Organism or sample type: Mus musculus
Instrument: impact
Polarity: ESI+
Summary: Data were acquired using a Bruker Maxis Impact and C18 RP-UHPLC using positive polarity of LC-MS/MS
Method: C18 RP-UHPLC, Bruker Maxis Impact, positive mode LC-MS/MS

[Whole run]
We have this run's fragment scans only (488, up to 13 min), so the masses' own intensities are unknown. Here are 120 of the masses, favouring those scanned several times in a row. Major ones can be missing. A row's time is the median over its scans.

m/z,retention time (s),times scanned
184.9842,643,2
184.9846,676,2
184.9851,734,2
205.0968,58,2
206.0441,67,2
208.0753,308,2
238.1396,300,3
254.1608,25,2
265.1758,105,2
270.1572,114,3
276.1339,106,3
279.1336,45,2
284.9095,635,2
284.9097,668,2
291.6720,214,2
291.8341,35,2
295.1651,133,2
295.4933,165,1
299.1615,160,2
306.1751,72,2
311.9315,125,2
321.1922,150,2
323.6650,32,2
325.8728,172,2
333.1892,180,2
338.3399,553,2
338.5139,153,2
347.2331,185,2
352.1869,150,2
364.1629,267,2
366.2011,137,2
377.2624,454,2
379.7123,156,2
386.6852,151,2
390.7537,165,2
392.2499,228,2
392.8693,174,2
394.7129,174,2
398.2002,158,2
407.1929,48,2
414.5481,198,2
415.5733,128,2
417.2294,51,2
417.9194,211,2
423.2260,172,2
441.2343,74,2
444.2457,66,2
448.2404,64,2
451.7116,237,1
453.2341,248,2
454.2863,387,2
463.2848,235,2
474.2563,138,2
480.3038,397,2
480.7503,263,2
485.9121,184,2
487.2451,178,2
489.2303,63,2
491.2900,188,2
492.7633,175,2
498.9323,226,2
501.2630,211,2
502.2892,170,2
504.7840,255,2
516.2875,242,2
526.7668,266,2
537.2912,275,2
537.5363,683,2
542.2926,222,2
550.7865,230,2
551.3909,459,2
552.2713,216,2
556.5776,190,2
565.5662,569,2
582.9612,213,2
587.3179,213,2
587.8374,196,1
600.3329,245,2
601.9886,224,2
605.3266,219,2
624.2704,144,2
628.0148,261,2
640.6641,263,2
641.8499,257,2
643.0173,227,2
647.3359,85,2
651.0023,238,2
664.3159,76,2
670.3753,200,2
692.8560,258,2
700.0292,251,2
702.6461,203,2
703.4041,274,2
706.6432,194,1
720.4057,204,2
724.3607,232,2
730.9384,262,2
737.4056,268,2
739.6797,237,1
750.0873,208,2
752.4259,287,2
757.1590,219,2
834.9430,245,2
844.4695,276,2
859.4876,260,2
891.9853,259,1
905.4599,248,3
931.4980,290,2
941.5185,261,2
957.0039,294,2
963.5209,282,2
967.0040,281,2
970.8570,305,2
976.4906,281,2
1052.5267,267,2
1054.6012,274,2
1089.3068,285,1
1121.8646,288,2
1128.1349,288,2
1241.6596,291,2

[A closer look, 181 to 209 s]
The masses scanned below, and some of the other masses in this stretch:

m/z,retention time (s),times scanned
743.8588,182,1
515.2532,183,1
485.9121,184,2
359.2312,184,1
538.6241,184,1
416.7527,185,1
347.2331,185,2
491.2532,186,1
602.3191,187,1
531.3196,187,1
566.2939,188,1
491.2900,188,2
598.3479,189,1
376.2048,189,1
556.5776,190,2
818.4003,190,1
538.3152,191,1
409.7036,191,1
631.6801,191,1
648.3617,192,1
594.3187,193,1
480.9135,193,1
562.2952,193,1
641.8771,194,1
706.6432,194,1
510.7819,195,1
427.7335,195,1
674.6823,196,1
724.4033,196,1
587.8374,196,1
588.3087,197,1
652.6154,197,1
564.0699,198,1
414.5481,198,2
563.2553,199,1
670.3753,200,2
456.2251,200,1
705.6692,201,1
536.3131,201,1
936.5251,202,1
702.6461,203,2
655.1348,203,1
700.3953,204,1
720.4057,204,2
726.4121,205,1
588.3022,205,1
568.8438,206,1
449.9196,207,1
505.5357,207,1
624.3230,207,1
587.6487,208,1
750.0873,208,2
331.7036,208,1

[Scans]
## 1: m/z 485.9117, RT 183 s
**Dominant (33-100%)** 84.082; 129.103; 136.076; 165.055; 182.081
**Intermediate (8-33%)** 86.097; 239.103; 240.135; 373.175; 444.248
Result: Small ions: 136.076 C8H10NO+, 84.082 C5H10N+. No confident formula. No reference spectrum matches.

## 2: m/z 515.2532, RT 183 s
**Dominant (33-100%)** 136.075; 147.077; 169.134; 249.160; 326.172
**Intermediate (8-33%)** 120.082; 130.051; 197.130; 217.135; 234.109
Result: C26H35N4O7+; most likely C26H34N4O7 as [M+H]+. No structure assigned. This scan alone may not settle the call.
Possible structures for C26H34N4O7 [M+H]+ (probability): CC(C)CC(NC(=O)C(N)Cc1ccc(O)cc1)C(=O)NCC(=O)NC(Cc1ccc(O)cc1)C(=O)O (in silico), p=16%; not listed, p=84%
Peak assignments: 249.160 C14H21N2O2+; 197.130 C15H17+; 169.134 C9H17N2O+; 147.077 C5H11N2O3+; 136.075 C8H10NO+; 130.051 C8H6N2+•

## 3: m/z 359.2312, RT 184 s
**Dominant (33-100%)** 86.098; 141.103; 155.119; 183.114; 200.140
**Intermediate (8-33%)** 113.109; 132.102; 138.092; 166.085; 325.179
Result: Best ion formula, uncertain: C16H31N4O5+. This scan alone may not settle the call.
Peak assignments: 166.085 C9H12NO2+; 141.103 C7H13N2O+; 138.092 C8H12NO+; 132.102 C6H14NO2+

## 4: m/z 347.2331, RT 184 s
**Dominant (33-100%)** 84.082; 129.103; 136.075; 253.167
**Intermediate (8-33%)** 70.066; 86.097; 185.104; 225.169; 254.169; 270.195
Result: Small ions: 86.097 C5H12N+. No confident formula. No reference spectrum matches.

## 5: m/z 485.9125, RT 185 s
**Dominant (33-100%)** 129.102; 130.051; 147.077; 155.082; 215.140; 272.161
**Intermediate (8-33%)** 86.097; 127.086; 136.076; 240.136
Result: Small ions: 136.076 C8H10NO+, 86.097 C5H12N+. No confident formula. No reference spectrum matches.

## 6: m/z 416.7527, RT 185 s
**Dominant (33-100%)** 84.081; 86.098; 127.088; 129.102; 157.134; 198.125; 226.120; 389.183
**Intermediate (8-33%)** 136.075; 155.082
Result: Small ions: 84.081 C5H10N+. No confident formula. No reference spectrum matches.

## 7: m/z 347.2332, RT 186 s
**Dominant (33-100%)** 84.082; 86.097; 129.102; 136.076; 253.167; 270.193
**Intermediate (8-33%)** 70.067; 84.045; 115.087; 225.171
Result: Small ions: 115.087 C5H11N2O+, 86.097 C5H12N+, 84.045 C4H6NO+. Candidate ion formulas, none certain: C20H31N2O3+, score 0.39. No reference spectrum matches.

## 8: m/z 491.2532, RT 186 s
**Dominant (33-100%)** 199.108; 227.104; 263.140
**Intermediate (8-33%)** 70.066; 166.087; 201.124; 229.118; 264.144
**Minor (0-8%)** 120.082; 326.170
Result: C24H35N4O7+; most likely C24H34N4O7 as [M+H]+. No structure assigned. This scan alone may not settle the call.
Peak assignments: 326.170 C15H24N3O5+; 229.118 C10H17N2O4+; 227.104 C13H13N3O+•; 201.124 C12H15N3+•; 199.108 C9H15N2O3+

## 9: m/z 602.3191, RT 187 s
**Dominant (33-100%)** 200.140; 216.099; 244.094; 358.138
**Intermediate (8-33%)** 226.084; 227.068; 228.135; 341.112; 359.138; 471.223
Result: [M+H]+ of C25H43N7O10; a weak lead is CC(C)CC(NC(=O)C(CC(C)C)NC(=O)C(CC(N)=O)NC(=O)C(CCC(=O)O)NC(=O)C(N)CC(N)=O)C(=O)O or something close to it.
Possible structures for C25H43N7O10 [M+H]+ (probability): CC(C)CC(NC(=O)C(CC(C)C)NC(=O)C(CC(N)=O)NC(=O)C(CCC(=O)O)NC(=O)C(N)CC(N)=O)C(=O)O, p=18%; CCC(C)C(NC(=O)C(CC(N)=O)NC(=O)C(CCC(=O)O)NC(=O)C(N)CC(N)=O)C(=O)NC(CC(C)C)C(=O)O (in silico), p=3%; not listed, p=79%
Peak assignments: 359.138 C10H23N4O10+; 358.138 C15H22N2O8+•; 341.112 C15H19NO8+•; 226.084 C10H8N7+; 216.099 C9H10N7+

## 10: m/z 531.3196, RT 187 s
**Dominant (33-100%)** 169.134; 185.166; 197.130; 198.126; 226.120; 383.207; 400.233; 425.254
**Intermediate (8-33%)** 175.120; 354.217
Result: Small ions: 169.134 C9H17N2O+. No confident formula. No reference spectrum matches.

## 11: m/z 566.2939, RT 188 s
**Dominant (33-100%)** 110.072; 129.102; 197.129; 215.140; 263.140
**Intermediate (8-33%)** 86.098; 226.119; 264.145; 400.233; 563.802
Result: No confident formula. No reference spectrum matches.

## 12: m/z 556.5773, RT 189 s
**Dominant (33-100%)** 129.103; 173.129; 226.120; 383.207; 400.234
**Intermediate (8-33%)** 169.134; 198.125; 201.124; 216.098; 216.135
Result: No confident formula. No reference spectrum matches.

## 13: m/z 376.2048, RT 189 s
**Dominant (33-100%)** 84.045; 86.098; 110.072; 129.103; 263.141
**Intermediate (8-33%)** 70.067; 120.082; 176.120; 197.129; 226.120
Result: No confident formula. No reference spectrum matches.

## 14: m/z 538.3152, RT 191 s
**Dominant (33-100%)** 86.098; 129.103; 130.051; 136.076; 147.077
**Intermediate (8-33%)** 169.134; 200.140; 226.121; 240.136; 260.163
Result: Small ions: 169.134 C9H17N2O+, 136.076 C8H10NO+. No confident formula. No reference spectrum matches.

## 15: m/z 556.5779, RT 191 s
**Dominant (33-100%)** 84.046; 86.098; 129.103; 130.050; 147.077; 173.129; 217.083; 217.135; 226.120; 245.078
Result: No confident formula. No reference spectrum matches.

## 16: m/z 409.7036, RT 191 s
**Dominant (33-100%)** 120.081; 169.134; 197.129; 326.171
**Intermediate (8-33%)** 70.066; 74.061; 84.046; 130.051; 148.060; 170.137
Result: No confident formula. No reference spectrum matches.

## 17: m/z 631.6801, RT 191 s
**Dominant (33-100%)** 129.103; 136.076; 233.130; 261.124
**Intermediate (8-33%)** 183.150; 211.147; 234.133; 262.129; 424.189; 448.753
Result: Small ions: 136.076 C8H10NO+. No confident formula. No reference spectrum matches.

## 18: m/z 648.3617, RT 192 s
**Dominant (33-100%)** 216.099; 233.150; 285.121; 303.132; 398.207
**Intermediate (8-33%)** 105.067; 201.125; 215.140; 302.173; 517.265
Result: C27H50N7O11+; most likely C27H49N7O11 as [M+H]+. No structure assigned.
Peak assignments: 216.099 C9H10N7+; 215.140 C13H17N3+•; 201.125 C12H15N3+•; 105.067 C3H9N2O2+

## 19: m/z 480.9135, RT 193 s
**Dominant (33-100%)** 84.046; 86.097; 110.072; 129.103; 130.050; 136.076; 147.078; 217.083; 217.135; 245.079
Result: Small ions: 136.076 C8H10NO+, 130.050 C5H8NO3+, 86.097 C5H12N+. No confident formula. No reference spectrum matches.

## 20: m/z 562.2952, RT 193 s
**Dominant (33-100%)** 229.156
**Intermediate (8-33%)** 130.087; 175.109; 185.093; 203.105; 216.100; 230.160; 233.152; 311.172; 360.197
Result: C24H44N5O8S+; most likely C24H43N5O8S as [M+H]+. No structure assigned. This scan alone may not settle the call.
Peak assignments: 360.197 C21H30NO2S+; 233.152 C15H21O2+; 229.156 C14H19N3+•; 216.100 C13H14NO2+; 185.093 C11H11N3+•; 175.109 C10H13N3+•; 130.087 C6H12NO2+

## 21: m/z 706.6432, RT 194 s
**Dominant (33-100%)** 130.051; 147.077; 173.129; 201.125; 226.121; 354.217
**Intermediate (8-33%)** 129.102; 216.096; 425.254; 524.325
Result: No confident formula. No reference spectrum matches.

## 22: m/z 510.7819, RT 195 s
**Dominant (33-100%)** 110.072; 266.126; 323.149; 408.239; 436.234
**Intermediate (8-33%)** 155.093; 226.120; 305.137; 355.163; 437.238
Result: No confident formula. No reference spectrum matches.

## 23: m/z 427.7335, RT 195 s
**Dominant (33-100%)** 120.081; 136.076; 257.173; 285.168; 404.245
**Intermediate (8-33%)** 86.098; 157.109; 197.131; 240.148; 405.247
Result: Small ions: 136.076 C8H10NO+. No confident formula. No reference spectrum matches.

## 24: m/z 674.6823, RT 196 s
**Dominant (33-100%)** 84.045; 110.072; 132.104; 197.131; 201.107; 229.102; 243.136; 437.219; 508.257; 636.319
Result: Small ions: 84.045 C4H6NO+. No confident formula. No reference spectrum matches.

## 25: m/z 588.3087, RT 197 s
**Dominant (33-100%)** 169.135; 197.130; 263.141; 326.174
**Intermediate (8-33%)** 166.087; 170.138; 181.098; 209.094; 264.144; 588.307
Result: Likely CC(C)C(NC(=O)C1CCCN1)C(=O)NC(CCC(=O)O)C(=O)N1CCCC1C(=O)NC(Cc1ccccc1)C(=O)O or a close isomer (C29H41N5O8, [M+H]+).

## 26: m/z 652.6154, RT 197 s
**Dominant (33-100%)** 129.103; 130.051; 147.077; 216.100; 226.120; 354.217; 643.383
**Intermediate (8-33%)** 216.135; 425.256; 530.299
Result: No confident formula. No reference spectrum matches.

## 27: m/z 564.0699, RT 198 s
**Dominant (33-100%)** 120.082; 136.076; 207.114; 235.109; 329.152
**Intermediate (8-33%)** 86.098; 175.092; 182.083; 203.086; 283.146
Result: Small ions: 136.076 C8H10NO+. No confident formula. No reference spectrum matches.

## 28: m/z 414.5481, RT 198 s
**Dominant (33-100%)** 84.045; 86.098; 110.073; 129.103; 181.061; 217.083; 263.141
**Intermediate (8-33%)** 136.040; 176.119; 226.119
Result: No confident formula. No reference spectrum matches.

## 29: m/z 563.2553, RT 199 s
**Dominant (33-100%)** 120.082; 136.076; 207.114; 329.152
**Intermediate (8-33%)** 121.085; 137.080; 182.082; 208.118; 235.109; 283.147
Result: Small ions: 136.076 C8H10NO+. No confident formula. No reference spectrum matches.

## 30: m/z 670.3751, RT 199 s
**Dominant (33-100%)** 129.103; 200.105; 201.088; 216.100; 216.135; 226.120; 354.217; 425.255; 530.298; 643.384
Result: No confident formula. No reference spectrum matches.

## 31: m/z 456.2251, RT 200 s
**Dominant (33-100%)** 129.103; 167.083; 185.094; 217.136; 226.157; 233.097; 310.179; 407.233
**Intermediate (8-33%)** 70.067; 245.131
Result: No confident formula. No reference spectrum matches.

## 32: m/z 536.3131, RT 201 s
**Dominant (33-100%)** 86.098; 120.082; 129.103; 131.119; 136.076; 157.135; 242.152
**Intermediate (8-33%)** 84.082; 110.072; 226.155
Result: Small ions: 136.076 C8H10NO+, 84.082 C5H10N+. No confident formula. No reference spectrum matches.

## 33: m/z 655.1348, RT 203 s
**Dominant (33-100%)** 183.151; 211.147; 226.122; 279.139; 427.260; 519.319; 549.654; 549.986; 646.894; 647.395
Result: No confident formula. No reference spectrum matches.

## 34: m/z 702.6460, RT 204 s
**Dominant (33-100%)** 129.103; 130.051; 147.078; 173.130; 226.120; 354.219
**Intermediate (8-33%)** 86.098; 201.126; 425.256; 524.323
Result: No confident formula. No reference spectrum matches.

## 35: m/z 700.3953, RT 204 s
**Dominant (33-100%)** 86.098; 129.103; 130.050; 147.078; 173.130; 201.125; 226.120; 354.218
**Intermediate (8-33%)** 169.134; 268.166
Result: Small ions: 169.134 C9H17N2O+, 130.050 C5H8NO3+. No confident formula. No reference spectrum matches.

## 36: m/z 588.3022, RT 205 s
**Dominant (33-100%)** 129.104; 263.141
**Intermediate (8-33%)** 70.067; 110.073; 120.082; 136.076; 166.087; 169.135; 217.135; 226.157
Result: Likely CC(C)C(NC(=O)C1CCCN1)C(=O)NC(CCC(=O)O)C(=O)N1CCCC1C(=O)NC(Cc1ccccc1)C(=O)O or a close isomer (C29H41N5O8, [M+H]+). This scan alone may not settle the call.
Peak assignments: 263.141 C19H19O+; 226.157 C16H20N+; 166.087 C9H12NO2+; 136.076 C8H10NO+

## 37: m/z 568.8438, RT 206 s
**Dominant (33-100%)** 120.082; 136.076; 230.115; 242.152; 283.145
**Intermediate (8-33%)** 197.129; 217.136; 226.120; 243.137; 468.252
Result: Small ions: 136.076 C8H10NO+. No confident formula. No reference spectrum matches.

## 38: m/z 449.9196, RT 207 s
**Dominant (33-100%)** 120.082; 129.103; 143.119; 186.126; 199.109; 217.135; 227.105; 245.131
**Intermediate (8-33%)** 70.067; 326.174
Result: No confident formula. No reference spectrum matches.

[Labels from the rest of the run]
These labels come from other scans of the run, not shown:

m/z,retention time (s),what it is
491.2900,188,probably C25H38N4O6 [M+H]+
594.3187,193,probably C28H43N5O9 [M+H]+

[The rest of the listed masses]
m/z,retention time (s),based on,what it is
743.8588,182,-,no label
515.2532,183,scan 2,probably C26H34N4O7 [M+H]+
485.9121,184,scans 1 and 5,no label
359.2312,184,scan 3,tentatively C16H31N4O5+
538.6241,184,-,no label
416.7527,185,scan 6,no label
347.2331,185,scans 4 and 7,no label
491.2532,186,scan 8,probably C24H34N4O7 [M+H]+
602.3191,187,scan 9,"tentatively CC(C)CC(NC(=O)C(CC(C)C)NC(=O)C(CC(N)=O)NC(=O)C(CCC(=O)O)NC(=O)C(N)CC(N)=O)C(=O)O or an isomer, C25H43N7O10 [M+H]+"
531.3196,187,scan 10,no label
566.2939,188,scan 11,no label
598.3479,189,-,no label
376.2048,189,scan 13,no label
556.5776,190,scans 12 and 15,no label
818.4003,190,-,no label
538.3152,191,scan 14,no label
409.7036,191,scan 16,no label
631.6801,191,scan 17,no label
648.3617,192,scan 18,probably C27H49N7O11 [M+H]+
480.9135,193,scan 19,no label
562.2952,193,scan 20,probably C24H43N5O8S [M+H]+
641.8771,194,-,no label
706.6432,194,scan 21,no label
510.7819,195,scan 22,no label
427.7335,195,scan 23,no label
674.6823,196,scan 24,no label
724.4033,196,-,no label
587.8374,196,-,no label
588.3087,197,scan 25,"likely CC(C)C(NC(=O)C1CCCN1)C(=O)NC(CCC(=O)O)C(=O)N1CCCC1C(=O)NC(Cc1ccccc1)C(=O)O or an isomer, C29H41N5O8 [M+H]+"
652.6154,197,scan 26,no label
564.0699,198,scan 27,no label
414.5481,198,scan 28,no label
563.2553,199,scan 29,no label
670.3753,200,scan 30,no label
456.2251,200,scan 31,no label
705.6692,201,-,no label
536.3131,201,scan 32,no label
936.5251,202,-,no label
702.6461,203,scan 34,no label
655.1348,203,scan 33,no label
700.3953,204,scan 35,no label
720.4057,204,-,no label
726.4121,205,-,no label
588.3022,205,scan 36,"likely CC(C)C(NC(=O)C1CCCN1)C(=O)NC(CCC(=O)O)C(=O)N1CCCC1C(=O)NC(Cc1ccccc1)C(=O)O or an isomer, C29H41N5O8 [M+H]+"
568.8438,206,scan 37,no label
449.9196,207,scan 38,no label
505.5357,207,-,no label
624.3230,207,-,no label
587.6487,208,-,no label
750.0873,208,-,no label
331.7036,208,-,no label